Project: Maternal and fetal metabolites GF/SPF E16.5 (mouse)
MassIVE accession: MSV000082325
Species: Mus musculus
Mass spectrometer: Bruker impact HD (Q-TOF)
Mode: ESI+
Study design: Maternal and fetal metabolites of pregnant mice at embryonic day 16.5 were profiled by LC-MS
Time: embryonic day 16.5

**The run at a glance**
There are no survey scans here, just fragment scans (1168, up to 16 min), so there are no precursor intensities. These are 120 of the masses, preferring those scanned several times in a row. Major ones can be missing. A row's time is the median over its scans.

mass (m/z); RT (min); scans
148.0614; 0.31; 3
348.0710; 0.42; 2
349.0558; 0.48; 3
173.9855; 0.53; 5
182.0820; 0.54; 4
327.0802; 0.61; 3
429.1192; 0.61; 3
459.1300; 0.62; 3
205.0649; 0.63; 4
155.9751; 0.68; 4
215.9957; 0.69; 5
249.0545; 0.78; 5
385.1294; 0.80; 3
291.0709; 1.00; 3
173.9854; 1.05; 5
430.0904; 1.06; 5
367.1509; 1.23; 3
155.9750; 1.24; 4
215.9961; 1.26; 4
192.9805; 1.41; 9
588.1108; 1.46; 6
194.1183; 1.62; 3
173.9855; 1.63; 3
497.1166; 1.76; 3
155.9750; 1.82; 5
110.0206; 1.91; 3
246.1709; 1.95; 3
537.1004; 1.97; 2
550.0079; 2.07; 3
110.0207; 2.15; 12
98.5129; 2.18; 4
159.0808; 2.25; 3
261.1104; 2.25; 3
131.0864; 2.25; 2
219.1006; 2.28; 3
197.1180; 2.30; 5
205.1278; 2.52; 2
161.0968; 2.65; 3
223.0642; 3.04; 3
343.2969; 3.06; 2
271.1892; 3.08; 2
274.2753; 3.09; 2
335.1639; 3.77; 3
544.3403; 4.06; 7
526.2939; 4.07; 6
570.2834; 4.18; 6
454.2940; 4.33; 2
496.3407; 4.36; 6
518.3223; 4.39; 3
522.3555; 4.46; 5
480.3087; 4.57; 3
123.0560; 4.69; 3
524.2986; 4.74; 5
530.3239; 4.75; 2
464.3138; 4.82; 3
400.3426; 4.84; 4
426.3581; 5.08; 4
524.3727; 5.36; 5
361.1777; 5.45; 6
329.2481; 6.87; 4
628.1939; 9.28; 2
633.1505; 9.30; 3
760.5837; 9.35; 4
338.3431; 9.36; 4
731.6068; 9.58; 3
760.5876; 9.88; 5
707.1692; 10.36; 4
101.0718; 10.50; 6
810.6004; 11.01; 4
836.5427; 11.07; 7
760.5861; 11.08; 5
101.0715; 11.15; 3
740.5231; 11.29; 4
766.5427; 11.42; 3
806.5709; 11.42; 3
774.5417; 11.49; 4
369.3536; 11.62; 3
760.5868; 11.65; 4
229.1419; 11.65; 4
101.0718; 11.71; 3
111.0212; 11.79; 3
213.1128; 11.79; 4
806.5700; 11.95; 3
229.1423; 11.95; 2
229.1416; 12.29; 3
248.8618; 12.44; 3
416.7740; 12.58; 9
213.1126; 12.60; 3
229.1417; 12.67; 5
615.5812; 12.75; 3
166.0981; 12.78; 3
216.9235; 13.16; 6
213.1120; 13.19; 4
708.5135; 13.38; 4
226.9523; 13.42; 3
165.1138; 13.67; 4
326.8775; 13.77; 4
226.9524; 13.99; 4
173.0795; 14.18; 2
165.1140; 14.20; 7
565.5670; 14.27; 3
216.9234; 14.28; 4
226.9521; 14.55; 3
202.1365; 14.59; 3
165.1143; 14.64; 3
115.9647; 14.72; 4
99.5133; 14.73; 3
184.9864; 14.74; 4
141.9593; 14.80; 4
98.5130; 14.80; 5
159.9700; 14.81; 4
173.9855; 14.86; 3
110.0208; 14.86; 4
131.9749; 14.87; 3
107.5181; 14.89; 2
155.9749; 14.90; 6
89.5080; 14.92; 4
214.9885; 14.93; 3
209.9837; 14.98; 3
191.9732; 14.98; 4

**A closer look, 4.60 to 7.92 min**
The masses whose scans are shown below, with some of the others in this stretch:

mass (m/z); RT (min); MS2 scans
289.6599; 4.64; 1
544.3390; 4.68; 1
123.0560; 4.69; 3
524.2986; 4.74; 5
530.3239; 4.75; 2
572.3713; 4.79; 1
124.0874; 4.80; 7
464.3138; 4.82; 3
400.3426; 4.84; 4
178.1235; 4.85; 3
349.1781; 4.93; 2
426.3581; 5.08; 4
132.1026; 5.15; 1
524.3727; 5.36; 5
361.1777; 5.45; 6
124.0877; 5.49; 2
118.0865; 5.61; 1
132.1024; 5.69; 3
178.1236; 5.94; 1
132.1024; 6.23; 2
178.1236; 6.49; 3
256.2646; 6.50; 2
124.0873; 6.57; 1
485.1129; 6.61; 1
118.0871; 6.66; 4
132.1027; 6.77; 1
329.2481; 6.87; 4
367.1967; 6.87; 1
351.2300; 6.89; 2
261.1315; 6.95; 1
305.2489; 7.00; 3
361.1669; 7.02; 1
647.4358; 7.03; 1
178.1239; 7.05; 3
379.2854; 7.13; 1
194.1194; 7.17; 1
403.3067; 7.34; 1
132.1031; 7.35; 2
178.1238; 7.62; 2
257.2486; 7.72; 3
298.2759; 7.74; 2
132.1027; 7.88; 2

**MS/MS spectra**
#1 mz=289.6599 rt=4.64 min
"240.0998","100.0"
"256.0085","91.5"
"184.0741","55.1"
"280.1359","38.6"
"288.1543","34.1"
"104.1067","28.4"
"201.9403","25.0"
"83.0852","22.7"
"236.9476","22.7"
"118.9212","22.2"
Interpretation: Not annotated.

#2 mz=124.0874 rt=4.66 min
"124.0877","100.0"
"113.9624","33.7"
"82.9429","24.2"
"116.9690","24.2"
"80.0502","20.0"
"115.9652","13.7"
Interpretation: Best ion formula, uncertain: C6H10N3+. The call may need more than this one scan.

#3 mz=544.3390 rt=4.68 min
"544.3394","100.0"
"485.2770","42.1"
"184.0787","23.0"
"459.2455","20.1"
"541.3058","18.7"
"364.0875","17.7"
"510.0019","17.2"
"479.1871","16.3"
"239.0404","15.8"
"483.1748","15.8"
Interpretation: Best ion formula, uncertain: C26H52NNaO7P+. This scan alone may not settle the call. Much of the strong signal is not assigned to this ion.

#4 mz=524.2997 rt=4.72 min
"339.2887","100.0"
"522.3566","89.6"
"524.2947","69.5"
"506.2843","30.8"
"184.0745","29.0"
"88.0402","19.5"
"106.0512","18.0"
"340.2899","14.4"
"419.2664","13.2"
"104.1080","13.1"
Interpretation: C24H47NO9P+; most likely C24H46NO9P as [M+H]+. No structure assigned. Class: Glycerophospholipids.
Peaks:
339.2887: C21H39O3+
419.2664: C24H37NO5+•
506.2843: C24H45NO8P+
524.2947: C24H47NO9P+ (precursor)

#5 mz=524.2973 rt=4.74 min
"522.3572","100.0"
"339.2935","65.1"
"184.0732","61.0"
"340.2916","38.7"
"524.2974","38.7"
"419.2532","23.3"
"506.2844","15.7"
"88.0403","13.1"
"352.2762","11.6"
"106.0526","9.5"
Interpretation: Best ion formula, uncertain: C24H47NO9P+. This scan alone may not settle the call.

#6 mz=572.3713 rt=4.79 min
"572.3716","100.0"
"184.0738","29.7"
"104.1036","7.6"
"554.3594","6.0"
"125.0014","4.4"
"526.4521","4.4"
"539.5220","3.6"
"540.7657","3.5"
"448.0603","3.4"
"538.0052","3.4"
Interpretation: C30H55NO7P+; most likely C30H54NO7P as [M+H]+. No structure assigned.

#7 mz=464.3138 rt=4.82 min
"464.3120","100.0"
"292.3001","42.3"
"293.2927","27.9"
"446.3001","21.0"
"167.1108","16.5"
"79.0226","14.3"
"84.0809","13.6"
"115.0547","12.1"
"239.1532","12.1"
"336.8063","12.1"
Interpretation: Composition C23H47NO6P+; not identified further. This scan alone may not settle the call.

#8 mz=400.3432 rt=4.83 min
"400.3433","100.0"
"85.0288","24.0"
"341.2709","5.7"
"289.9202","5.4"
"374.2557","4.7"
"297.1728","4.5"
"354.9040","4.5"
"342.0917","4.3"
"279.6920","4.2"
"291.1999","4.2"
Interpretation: Best ion formula, uncertain: C23H46NO4+.

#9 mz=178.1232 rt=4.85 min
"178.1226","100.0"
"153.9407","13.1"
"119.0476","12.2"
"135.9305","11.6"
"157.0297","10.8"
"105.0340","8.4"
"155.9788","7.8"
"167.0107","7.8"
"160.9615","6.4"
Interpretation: Composition C11H16NO+; not identified further. This scan alone may not settle the call.

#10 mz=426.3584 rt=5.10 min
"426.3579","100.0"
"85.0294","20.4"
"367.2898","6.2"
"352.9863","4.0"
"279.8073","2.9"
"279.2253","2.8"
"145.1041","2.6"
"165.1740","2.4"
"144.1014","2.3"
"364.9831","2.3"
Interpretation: Composition C25H48NO4+; not identified further.

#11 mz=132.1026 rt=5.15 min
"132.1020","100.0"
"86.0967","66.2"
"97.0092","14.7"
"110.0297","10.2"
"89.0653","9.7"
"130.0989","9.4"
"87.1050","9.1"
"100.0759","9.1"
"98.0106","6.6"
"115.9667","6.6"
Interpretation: C6H14NO2+; most likely C6H13NO2 as [M+H]+. No structure assigned. Class: Carboxylic acids and derivatives.
Structure candidates for C6H13NO2 [M+H]+, most likely first:
Leucine, CC(C)CC(N)C(=O)O 0.38
something else 0.62
Peaks:
86.0967: C5H12N+
100.0759: C5H10NO+
132.1020: C6H14NO2+ (precursor)

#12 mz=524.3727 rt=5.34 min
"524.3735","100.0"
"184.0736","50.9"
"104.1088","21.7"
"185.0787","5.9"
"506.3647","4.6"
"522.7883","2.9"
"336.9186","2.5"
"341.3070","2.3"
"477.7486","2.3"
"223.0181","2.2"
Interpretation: Composition C26H55NO7P+; not identified further. Class: Glycerophospholipids.
Peaks:
184.0736: C5H15NO4P+
524.3735: C26H55NO7P+ (precursor)

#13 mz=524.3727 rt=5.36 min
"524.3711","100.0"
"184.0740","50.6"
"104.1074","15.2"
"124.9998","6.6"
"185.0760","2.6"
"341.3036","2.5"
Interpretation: [M+H]+ of LPC 18:0, C26H54NO7P (rule-based lipid annotation).
Peaks:
104.1074: C5H14NO+
124.9998: C2H6O4P+
341.3036: C21H41O3+
524.3711: C26H55NO7P+ (precursor)

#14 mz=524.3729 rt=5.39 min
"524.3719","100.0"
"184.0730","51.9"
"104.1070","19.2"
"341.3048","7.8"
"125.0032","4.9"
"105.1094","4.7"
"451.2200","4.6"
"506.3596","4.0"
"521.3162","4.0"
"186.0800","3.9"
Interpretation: Lipid: LPC 18:0 (C26H54NO7P, [M+H]+). The spectrum gives chain length, not branching or attachment site.
Peaks:
104.1070: C5H14NO+
184.0730: C5H15NO4P+
341.3048: C21H41O3+
506.3596: C26H53NO6P+
524.3719: C26H55NO7P+ (precursor)

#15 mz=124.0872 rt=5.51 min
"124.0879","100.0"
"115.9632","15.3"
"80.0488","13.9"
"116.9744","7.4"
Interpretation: C6H10N3+; most likely C6H9N3 as [M+H]+. No structure assigned.

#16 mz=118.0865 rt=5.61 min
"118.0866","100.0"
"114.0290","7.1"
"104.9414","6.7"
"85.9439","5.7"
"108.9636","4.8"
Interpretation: Best ion formula, uncertain: C5H12NO2+.

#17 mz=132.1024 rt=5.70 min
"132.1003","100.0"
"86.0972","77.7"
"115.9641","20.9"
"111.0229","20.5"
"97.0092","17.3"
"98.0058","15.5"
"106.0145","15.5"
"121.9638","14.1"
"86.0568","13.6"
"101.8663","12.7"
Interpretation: C6H14NO2+; most likely C6H13NO2 as [M+H]+. No structure assigned.

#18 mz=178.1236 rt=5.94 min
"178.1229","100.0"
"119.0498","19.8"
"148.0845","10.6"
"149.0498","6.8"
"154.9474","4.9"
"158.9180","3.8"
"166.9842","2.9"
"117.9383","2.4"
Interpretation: Best ion formula, uncertain: C11H16NO+. This scan alone may not settle the call.

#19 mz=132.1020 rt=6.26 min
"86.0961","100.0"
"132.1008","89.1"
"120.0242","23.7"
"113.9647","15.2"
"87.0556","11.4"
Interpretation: C6H14NO2+; most likely C6H13NO2 as [M+H]+. No structure assigned. Class: Carboxylic acids and derivatives.
Peaks:
86.0961: C5H12N+
132.1008: C6H14NO2+ (precursor)

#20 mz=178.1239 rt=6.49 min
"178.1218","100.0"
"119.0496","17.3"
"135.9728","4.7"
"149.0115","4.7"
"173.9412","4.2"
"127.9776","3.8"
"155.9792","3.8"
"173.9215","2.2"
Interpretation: Best ion formula, uncertain: C11H16NO+. This scan alone may not settle the call.

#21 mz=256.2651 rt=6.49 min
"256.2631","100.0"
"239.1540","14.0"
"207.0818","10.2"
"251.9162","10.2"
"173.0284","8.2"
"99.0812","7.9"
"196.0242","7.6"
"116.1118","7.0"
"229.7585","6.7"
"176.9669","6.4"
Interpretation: Best ion formula, uncertain: C16H34NO+. This scan alone may not settle the call.

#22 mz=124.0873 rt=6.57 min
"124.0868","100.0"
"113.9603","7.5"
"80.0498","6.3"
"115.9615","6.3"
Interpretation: Best ion formula, uncertain: C6H10N3+.

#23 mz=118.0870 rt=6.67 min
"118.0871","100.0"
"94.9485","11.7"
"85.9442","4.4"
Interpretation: Best ion formula, uncertain: C5H12NO2+. This scan alone may not settle the call.

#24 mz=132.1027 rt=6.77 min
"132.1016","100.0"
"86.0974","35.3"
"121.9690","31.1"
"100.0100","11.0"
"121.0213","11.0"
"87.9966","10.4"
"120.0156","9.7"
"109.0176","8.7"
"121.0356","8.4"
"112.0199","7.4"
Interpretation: Best ion formula, uncertain: C6H14NO2+. This scan alone may not settle the call.

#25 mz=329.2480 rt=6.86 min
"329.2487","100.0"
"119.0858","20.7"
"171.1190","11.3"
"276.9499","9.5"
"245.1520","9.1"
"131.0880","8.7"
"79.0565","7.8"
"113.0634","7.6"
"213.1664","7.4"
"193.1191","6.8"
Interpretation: Best ion formula, uncertain: C22H33O2+.

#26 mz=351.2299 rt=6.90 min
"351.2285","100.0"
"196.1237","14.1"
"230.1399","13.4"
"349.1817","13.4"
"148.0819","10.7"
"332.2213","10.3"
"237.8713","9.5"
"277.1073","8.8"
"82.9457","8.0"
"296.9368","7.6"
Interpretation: Best ion formula, uncertain: C22H32NaO2+. Another ion of the same compound would help confirm this.

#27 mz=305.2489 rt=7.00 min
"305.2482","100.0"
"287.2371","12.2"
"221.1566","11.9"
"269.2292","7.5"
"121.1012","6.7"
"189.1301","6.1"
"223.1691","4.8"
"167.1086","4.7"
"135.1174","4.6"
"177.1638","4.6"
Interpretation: Composition C20H33O2+; not identified further.

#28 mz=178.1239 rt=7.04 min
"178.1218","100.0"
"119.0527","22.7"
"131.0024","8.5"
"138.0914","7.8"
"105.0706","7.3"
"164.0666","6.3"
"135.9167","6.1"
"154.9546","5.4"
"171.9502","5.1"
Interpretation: Best ion formula, uncertain: C11H16NO+. This scan alone may not settle the call.

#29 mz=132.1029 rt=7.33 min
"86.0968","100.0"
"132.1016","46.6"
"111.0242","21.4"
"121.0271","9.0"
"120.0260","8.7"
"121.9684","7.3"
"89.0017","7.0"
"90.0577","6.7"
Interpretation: C6H14NO2+; most likely C6H13NO2 as [M+H]+. No structure assigned. Class: Carboxylic acids and derivatives. This scan alone may not settle the call.
Structure candidates for C6H13NO2 [M+H]+, most likely first:
Leucine, CC(C)CC(N)C(=O)O 0.24
Isoleucine, CCC(C)C(N)C(=O)O 0.03
something else 0.73
Peaks:
86.0968: C5H12N+
132.1016: C6H14NO2+ (precursor)

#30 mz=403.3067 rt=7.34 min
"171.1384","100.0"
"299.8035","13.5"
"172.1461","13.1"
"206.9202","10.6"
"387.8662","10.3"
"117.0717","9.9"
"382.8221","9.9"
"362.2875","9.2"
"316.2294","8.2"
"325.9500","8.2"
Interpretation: Tentatively Triethylene glycol bis(2-ethylhexanoate), CCCCC(CC)C(=O)OCCOCCOCCOC(=O)C(CC)CCCC or a related isomer (C22H42O6, [M+H]+).
Structure candidates for C22H42O6 [M+H]+, most likely first:
Triethylene glycol bis(2-ethylhexanoate), CCCCC(CC)C(=O)OCCOCCOCCOC(=O)C(CC)CCCC 0.25
something else 0.75
Peaks:
171.1384: C10H19O2+

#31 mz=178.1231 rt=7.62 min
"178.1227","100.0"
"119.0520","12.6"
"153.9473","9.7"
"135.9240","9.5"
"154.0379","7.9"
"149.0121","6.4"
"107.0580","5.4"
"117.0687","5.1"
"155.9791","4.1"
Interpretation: Composition C11H16NO+; not identified further. This scan alone may not settle the call.

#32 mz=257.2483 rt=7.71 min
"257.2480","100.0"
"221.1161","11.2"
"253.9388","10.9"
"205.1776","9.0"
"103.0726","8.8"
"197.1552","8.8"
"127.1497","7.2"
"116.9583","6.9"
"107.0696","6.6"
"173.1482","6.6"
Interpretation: Best ion formula, uncertain: C16H33O2+. This scan alone may not settle the call.

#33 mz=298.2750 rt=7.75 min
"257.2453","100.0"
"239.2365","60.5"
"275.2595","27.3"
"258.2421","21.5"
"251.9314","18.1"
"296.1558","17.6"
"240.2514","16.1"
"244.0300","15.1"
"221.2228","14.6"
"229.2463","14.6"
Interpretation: Composition C18H36NO2+; not identified further. Much of the strong signal is not assigned to this ion.

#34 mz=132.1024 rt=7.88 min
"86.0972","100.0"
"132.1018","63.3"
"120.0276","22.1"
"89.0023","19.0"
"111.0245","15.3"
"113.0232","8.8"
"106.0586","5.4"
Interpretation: C6H14NO2+; most likely C6H13NO2 as [M+H]+. No structure assigned. Class: Carboxylic acids and derivatives. This scan alone may not settle the call.
Structure candidates for C6H13NO2 [M+H]+, most likely first:
Leucine, CC(C)CC(N)C(=O)O 0.15
Isoleucine, CCC(C)C(N)C(=O)O 0.03
something else 0.82
Peaks:
86.0972: C5H12N+
132.1018: C6H14NO2+ (precursor)

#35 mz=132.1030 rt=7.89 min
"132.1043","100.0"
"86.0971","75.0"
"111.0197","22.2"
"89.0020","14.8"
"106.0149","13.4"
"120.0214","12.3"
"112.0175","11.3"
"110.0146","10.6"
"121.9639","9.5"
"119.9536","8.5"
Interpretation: Precursor loses CH2O2 to 86.0971.

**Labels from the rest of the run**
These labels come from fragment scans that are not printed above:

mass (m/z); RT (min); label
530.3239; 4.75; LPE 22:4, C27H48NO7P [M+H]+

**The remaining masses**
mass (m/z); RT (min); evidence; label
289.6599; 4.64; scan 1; not assigned
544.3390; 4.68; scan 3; tentatively C26H52NNaO7P+ (the spectrum may be mixed)
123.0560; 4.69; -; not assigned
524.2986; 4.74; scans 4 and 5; probably C24H46NO9P [M+H]+
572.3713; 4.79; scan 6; probably C30H54NO7P [M+H]+
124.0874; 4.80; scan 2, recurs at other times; tentatively C6H10N3+ (perhaps background, or a peak's tail)
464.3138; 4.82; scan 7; probably C23H47NO6P+
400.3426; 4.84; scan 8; tentatively C23H46NO4+
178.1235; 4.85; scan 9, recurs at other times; probably C11H16NO+ (perhaps background, or a peak's tail)
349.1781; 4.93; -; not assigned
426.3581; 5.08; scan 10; probably C25H48NO4+
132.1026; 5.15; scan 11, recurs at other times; probably C6H13NO2 [M+H]+ (perhaps background, or a peak's tail)
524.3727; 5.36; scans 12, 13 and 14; LPC 18:0, C26H54NO7P [M+H]+
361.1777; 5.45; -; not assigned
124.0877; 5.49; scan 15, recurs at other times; probably C6H9N3 [M+H]+ (perhaps background, or a peak's tail)
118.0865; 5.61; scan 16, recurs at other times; tentatively C5H12NO2+ (perhaps background, or a peak's tail)
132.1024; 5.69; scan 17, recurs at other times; probably C6H13NO2 [M+H]+ (perhaps background, or a peak's tail)
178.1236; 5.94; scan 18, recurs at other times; tentatively C11H16NO+ (perhaps background, or a peak's tail)
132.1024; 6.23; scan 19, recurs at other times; probably C6H13NO2 [M+H]+ (perhaps background, or a peak's tail)
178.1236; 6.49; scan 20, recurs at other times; tentatively C11H16NO+ (perhaps background, or a peak's tail)
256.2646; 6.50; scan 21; tentatively C16H34NO+
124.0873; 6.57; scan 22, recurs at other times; tentatively C6H10N3+ (perhaps background, or a peak's tail)
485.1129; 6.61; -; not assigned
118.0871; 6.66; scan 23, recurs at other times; tentatively C5H12NO2+ (perhaps background, or a peak's tail)
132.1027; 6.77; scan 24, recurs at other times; tentatively C6H14NO2+ (perhaps background, or a peak's tail)
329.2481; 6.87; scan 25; tentatively C22H33O2+
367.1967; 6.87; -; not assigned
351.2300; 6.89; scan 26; tentatively C22H32NaO2+
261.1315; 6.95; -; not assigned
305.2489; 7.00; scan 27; probably C20H33O2+
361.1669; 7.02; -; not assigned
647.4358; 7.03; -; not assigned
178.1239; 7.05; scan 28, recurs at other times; tentatively C11H16NO+ (perhaps background, or a peak's tail)
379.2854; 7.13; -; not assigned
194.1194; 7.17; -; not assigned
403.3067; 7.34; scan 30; tentatively Triethylene glycol bis(2-ethylhexanoate) or an isomer, C22H42O6 [M+H]+, usually a lab contaminant
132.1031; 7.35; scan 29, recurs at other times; probably C6H13NO2 [M+H]+ (perhaps background, or a peak's tail)
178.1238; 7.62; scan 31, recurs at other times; probably C11H16NO+ (perhaps background, or a peak's tail)
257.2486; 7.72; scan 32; tentatively C16H33O2+
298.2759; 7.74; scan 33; probably C18H36NO2+ (the spectrum may be mixed)
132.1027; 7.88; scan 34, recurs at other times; probably C6H13NO2 [M+H]+ (perhaps background, or a peak's tail)